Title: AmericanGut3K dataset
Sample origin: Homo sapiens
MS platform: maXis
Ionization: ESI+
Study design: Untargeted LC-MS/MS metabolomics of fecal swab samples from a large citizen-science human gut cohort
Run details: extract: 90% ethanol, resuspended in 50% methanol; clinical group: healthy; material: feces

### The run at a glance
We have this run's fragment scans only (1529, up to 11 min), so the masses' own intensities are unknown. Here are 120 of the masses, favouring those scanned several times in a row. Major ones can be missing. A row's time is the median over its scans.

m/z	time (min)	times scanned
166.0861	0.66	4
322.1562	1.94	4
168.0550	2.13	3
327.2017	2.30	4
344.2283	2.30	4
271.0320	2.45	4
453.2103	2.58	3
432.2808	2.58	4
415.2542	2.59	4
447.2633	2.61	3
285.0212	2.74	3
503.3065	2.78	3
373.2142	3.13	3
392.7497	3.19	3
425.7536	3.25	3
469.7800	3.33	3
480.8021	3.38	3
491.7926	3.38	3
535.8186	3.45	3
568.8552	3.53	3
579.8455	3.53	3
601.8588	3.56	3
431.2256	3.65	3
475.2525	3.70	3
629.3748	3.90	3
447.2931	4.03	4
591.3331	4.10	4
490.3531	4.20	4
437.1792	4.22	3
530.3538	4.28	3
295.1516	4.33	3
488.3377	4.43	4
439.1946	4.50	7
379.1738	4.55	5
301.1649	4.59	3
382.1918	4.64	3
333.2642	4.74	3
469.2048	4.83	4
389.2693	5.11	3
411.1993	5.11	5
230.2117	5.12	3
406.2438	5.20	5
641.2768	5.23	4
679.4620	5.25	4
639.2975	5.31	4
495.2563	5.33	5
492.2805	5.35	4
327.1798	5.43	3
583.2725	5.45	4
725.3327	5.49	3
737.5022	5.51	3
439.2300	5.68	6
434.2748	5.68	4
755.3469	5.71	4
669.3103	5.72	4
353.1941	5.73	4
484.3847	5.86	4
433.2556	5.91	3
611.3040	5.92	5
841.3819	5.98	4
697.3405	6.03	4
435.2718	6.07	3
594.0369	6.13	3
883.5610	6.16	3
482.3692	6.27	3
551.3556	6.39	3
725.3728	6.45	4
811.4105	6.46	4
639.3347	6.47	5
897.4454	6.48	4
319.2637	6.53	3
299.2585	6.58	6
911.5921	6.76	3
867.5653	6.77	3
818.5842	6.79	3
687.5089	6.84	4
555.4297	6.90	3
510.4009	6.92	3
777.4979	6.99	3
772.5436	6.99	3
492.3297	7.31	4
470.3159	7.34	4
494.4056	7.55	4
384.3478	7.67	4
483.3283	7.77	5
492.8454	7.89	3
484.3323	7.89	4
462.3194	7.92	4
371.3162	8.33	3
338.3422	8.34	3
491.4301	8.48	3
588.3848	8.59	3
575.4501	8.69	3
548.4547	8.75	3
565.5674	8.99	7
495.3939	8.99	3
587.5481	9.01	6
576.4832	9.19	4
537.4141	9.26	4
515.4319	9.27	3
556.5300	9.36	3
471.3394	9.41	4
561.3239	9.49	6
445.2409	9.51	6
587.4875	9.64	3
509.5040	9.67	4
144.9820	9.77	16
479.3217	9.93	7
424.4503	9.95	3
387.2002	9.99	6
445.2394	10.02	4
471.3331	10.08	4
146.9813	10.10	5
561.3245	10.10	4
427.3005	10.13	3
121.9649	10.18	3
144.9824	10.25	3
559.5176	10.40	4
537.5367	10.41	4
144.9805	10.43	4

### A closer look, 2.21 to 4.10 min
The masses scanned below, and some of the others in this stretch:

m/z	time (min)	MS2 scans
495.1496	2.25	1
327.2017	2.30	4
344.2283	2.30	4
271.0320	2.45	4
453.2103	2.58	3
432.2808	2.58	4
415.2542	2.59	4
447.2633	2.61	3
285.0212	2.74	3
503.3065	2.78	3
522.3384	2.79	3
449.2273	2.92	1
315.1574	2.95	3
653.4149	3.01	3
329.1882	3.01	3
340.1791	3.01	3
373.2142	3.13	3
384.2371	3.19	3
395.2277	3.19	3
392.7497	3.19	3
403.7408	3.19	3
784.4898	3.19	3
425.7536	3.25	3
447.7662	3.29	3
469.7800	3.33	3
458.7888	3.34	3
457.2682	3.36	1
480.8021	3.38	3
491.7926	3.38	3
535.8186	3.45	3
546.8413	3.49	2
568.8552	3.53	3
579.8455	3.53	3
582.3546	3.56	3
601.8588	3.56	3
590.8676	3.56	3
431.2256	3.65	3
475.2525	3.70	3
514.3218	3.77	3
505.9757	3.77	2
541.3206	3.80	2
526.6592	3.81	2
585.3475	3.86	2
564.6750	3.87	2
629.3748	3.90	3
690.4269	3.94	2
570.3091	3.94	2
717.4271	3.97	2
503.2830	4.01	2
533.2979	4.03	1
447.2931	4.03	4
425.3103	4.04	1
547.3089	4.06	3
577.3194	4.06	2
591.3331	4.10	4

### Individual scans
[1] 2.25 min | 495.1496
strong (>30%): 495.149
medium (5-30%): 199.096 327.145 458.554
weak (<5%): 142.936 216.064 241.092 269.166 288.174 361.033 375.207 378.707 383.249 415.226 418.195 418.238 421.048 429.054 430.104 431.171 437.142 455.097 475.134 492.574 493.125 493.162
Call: Ion formula probably C19H28KN4O9+. This ion alone may not settle the call.

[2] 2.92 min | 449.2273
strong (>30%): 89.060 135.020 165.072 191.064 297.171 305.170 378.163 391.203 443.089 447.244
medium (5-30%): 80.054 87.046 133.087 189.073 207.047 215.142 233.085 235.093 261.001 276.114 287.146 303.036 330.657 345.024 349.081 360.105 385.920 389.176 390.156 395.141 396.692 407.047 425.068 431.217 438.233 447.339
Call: Mass differences fit H2O to 431.217. By mass alone: 89.060 C4H9O2+. Often a marker: 89.060 (polyethylene glycol unit); isomers are possible. No confident formula. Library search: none.

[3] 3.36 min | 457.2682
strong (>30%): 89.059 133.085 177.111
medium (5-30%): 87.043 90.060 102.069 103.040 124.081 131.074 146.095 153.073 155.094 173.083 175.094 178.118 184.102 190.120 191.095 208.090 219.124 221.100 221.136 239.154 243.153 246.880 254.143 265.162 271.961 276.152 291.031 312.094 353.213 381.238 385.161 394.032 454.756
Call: By mass alone: 103.040 C4H7O3+, 89.059 C4H9O2+, 87.043 C4H7O2+. Often a marker: 89.059 (polyethylene glycol unit); isomers are possible. No confident formula. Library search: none.

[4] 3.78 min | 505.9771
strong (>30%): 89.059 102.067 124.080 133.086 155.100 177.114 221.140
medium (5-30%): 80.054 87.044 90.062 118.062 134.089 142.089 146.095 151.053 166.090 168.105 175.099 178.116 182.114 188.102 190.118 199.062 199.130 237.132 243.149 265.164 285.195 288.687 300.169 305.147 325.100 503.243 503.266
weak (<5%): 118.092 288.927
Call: By mass alone: 89.059 C4H9O2+, 87.044 C4H7O2+. Often a marker: 89.059 (polyethylene glycol unit); isomers are possible. No confident formula. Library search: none.

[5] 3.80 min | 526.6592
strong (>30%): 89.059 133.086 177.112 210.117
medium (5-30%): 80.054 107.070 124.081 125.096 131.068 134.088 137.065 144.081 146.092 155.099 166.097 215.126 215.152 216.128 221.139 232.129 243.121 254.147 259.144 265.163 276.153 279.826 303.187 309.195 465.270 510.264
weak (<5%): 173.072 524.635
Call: By mass alone: 166.097 C8H12N3O+, 144.081 C10H10N+, 125.096 C8H13O+, 107.070 C4H11O3+, 89.059 C4H9O2+. Often a marker: 89.059 (polyethylene glycol unit); isomers are possible. No confident formula. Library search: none.

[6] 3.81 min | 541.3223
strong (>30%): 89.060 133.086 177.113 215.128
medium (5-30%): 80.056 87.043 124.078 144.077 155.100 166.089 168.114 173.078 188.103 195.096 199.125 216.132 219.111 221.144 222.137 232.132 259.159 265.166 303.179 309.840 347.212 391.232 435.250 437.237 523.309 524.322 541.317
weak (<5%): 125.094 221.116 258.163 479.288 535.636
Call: C25H49O12+; most likely C25H48O12 as [M+H]+. No structure assigned. This scan alone may not settle the call.
Possible structures for C25H48O12 [M+H]+ (probability):
- 0.15 O=C(O)CCCCCCCC(=O)OCCOCCOCCOCCOCCOCCOCCOCCO (in silico)
- 0.85 something else
Peak assignments:
- 89.060: C4H9O2+
- 215.128: C11H19O4+
- 221.116: C13H17O3+
- 303.179: C15H27O6+
- 391.232: C19H35O8+ loss of C6H14O4
- 437.237: C20H37O10+ loss of C5H12O2
- 523.309: C25H47O11+ loss of H2O
- 541.317: precursor

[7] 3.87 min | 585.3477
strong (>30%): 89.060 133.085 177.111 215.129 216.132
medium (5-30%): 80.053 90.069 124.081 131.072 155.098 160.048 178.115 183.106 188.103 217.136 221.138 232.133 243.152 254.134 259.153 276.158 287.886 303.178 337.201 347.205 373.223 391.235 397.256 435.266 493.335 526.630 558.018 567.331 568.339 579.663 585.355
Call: C27H53O13+; most likely C27H52O13 as [M+H]+. No structure assigned. This scan alone may not settle the call.
Possible structures for C27H52O13 [M+H]+ (probability):
- 0.35 C#CCOCCOCCOCCOCCOCCOCCOCCOCCOCCOCCOCCOCCO
- 0.65 something else
Peak assignments:
- 89.060: C4H9O2+
- 177.111: C8H17O4+
- 221.138: C10H21O5+
- 259.153: C13H23O5+
- 303.178: C15H27O6+
- 347.205: C17H31O7+
- 493.335: C25H49O9+ loss of C2H4O4

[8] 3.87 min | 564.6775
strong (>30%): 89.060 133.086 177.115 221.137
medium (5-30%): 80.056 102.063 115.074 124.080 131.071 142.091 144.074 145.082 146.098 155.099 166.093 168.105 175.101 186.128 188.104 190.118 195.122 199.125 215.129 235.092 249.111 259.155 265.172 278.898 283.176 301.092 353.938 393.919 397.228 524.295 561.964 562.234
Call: By mass alone: 131.071 C6H11O3+, 89.060 C4H9O2+. Often a marker: 89.060 (polyethylene glycol unit); isomers are possible. No confident formula. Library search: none.

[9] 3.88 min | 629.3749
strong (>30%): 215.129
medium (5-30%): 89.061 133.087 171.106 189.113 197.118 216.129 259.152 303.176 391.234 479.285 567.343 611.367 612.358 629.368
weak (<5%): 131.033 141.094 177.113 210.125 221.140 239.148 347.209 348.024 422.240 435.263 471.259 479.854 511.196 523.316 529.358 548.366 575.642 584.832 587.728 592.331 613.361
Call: Ion formula probably C29H57O14+. This scan alone may not settle the call.
Possible structures for C29H56O14 [M+H]+ (probability):
- 0.29 C#CCOCCOCCOCCOCCOCCOCCOCCOCCOCCOCCOCCOCCOCCO
- 0.03 COC(=O)CCOCCOCCOCCOCCOCCOCCOCCOCCOCCOCCOC1CCCCO1
- 0.68 something else
Peak assignments:
- 189.113: C9H17O4+
- 215.129: C11H19O4+
- 259.152: C13H23O5+
- 391.234: C19H35O8+
- 479.285: C23H43O10+ loss of C6H14O4
- 529.358: C25H53O11+ loss of C4H4O3
- 629.368: precursor

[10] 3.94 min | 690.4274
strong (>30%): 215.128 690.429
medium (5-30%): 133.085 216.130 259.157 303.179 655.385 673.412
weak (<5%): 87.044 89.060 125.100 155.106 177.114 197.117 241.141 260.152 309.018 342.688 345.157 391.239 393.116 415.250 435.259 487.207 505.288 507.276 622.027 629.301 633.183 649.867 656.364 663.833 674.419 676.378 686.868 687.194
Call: C31H64NO15+; most likely C31H60O15 as [M+NH4]+. No structure assigned.
Possible structures for C31H60O15 [M+NH4]+ (probability):
- 0.19 O=C(O)CCCCCCCC(=O)OCCOCCOCCOCCOCCOCCOCCOCCOCCOCCOCCO (in silico)
- 0.81 something else
Peak assignments:
- 87.044: C4H7O2+
- 215.128: C11H19O4+
- 259.157: C16H21NO2+•
- 303.179: C15H27O6+
- 655.385: C31H59O14+ loss of H2O + NH3
- 690.429: precursor

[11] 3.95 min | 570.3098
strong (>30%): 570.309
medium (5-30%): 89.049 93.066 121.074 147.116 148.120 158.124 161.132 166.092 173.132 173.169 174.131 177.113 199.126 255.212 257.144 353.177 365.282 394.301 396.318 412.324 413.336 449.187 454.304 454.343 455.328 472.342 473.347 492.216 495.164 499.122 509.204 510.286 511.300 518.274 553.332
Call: Composition C29H48NO8S+; not identified further. This scan alone may not settle the call.

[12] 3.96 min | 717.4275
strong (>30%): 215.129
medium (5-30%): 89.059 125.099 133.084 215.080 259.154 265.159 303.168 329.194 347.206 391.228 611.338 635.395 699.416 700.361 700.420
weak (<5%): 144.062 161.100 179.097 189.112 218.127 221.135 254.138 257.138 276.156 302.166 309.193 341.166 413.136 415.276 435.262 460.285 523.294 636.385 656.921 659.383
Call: Ion formula probably C33H65O16+.
Possible structures for C33H64O16 [M+H]+ (probability):
- 0.05 CC=C(C)C(=O)OCCOCCOCCOCCOCCOCCOCCOCCOCCOCCOCCOCCOCCOCCO
- 0.04 C#CCOCCOCCOCCOCCOCCOCCOCCOCCOCCOCCOCCOCCOCCOCCOCCO
- 0.03 CC(C)=CC(=O)OCCOCCOCCOCCOCCOCCOCCOCCOCCOCCOCCOCCOCCOCCO
- 0.88 something else
Peak assignments:
- 89.059: C4H9O2+
- 189.112: C9H17O4+
- 215.129: C11H19O4+
- 259.154: C13H23O5+
- 265.159: C19H21O+
- 329.194: C17H29O6+
- 347.206: C17H31O7+
- 391.228: C26H31O3+
- 635.395: C32H59O12+
- 699.416: C33H63O15+ loss of H2O

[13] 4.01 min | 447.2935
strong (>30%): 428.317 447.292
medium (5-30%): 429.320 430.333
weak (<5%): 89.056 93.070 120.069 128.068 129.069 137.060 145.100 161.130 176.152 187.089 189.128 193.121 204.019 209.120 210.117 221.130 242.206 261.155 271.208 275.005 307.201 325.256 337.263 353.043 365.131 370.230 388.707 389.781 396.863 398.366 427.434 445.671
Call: Ion formula probably C21H44NaO8+. This ion alone may not settle the call.

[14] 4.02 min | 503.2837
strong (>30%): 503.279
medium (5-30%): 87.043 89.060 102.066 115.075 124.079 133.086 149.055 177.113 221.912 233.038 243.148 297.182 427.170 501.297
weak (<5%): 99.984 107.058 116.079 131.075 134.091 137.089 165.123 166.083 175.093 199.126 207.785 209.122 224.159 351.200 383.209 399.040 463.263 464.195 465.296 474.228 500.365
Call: Ion formula probably C23H44NaO10+. This ion alone may not settle the call.

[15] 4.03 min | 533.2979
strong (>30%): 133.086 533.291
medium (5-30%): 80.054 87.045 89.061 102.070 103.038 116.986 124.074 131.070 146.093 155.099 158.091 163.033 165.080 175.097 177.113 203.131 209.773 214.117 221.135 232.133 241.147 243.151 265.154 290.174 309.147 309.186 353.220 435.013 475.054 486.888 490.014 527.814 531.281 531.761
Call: Ion formula probably C26H45O11+. This scan alone may not settle the call.

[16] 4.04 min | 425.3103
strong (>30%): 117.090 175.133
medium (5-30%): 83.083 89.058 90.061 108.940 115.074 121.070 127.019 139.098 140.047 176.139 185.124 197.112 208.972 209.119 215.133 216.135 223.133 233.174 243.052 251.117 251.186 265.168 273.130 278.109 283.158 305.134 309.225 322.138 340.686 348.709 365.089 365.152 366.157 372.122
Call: Tentatively PPG (7), CC(O)COC(C)COC(C)COC(C)COC(C)COC(C)COC(C)CO (C21H44O8, [M+H]+).

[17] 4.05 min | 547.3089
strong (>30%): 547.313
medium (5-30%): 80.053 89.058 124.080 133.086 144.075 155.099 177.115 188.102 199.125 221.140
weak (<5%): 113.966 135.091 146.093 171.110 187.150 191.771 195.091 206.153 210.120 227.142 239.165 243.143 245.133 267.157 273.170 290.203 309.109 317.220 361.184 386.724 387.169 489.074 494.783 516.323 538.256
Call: Ion formula probably C27H47O11+. This scan alone may not settle the call.

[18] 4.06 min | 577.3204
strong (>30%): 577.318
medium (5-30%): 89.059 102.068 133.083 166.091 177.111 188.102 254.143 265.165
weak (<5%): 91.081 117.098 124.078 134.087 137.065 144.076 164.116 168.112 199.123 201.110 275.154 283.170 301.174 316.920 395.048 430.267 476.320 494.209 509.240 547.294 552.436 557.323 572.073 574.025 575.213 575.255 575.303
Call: Ion formula probably C28H49O12+. This scan alone may not settle the call.

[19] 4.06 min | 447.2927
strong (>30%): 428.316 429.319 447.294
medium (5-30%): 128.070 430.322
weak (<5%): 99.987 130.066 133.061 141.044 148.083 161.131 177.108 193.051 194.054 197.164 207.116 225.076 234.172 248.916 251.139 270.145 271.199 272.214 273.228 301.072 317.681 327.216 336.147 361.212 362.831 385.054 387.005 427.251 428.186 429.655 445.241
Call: Elutes with scan 16, and together they fit one molecule, C21H44O8, as [M+H]+ there and [M+Na]+ here. That would make the ion C21H44NaO8+.

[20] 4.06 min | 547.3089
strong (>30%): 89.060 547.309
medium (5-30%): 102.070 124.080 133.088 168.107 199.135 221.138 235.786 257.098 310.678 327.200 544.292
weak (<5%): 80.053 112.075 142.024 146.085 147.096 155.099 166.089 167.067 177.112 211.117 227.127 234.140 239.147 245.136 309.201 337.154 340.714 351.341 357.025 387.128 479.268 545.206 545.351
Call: Ion formula probably C27H47O11+. This scan alone may not settle the call.

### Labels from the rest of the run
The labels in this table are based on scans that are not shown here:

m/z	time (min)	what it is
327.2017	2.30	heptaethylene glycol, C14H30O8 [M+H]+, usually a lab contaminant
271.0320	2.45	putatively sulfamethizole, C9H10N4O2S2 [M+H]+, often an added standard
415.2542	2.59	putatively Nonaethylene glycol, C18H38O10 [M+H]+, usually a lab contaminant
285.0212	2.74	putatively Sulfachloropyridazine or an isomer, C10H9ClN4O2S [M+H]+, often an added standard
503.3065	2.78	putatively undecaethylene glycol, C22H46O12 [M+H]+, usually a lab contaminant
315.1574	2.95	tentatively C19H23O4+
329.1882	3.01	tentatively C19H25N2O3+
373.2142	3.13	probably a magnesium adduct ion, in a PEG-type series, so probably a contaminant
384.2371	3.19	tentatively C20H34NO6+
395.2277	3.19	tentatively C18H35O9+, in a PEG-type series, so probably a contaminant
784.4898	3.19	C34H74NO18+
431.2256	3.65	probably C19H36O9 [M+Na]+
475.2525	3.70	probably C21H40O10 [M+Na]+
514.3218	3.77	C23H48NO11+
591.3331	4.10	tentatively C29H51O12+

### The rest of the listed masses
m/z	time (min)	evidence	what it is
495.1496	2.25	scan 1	tentatively C19H28KN4O9+
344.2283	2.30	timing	probably [M+NH4]+ of the molecule that gives 327.2017 (heptaethylene glycol), usually a lab contaminant
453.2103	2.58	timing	probably [M+K]+ of the molecule that gives 415.2542 (putatively Nonaethylene glycol), usually a lab contaminant
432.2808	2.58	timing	probably [M+NH4]+ of the molecule that gives 415.2542 (putatively Nonaethylene glycol), usually a lab contaminant
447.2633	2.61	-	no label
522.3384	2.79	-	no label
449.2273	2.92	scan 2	no label
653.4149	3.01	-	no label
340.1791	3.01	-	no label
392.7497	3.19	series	probably an ethoxylated polymer, one of a series 44.026 Da apart in neutral mass
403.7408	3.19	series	probably an ethoxylated polymer, one of a series 44.026 Da apart in neutral mass
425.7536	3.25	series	probably an ethoxylated polymer, one of a series 44.026 Da apart in neutral mass
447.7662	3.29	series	probably an ethoxylated polymer, one of a series 44.026 Da apart in neutral mass
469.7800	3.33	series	probably an ethoxylated polymer, one of a series 44.026 Da apart in neutral mass
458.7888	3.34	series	probably an ethoxylated polymer, one of a series 44.026 Da apart in neutral mass
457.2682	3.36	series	probably an ethoxylated polymer, one of a series 44.026 Da apart in neutral mass
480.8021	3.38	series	probably an ethoxylated polymer, one of a series 44.026 Da apart in neutral mass
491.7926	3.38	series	probably an ethoxylated polymer, one of a series 44.026 Da apart in neutral mass
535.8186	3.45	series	probably an ethoxylated polymer, one of a series 44.026 Da apart in neutral mass
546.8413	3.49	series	probably an ethoxylated polymer, one of a series 44.026 Da apart in neutral mass
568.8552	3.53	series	probably an ethoxylated polymer, one of a series 44.026 Da apart in neutral mass
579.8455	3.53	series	probably an ethoxylated polymer, one of a series 44.026 Da apart in neutral mass
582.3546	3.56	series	probably an ethoxylated polymer, one of a series 44.026 Da apart in neutral mass
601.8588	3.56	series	probably an ethoxylated polymer, one of a series 44.026 Da apart in neutral mass
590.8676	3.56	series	probably an ethoxylated polymer, one of a series 44.026 Da apart in neutral mass
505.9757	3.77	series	probably an ethoxylated polymer, one of a series 44.026 Da apart in neutral mass
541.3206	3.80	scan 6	probably C25H48O12 [M+H]+, in a PEG-type series, so probably a contaminant
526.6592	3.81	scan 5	no label
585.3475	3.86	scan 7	probably C27H52O13 [M+H]+, in a PEG-type series, so probably a contaminant
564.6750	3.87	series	probably an ethoxylated polymer, one of a series 44.026 Da apart in neutral mass
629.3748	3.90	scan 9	tentatively C29H57O14+, in a PEG-type series, so probably a contaminant
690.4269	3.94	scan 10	probably C31H60O15 [M+NH4]+
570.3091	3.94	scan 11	probably C29H48NO8S+
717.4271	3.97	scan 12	tentatively C33H65O16+, in a PEG-type series, so probably a contaminant
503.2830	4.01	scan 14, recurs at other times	tentatively C23H44NaO10+ (perhaps background, or a peak's tail)
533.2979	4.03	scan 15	tentatively C26H45O11+
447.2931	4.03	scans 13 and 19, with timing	probably [M+Na]+ of the molecule that gives 425.3103 (tentatively PPG (7)), usually a lab contaminant
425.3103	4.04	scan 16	tentatively PPG (7), C21H44O8 [M+H]+, usually a lab contaminant
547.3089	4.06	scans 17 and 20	tentatively C27H47O11+
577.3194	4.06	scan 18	tentatively C28H49O12+

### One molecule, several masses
- At 2.30 min, 2 masses probably come from one molecule, heptaethylene glycol (C14H30O8), usually a lab contaminant: 327.2017 [M+H]+ and 344.2283 [M+NH4]+.
- At 2.59 min, 3 masses probably come from one molecule, putatively Nonaethylene glycol (C18H38O10), usually a lab contaminant: 415.2542 [M+H]+, 432.2808 [M+NH4]+ and 453.2103 [M+K]+.
- At 4.04 min, 2 masses probably come from one molecule, tentatively PPG (7) (C21H44O8), usually a lab contaminant: 425.3103 [M+H]+ and 447.2931 [M+Na]+.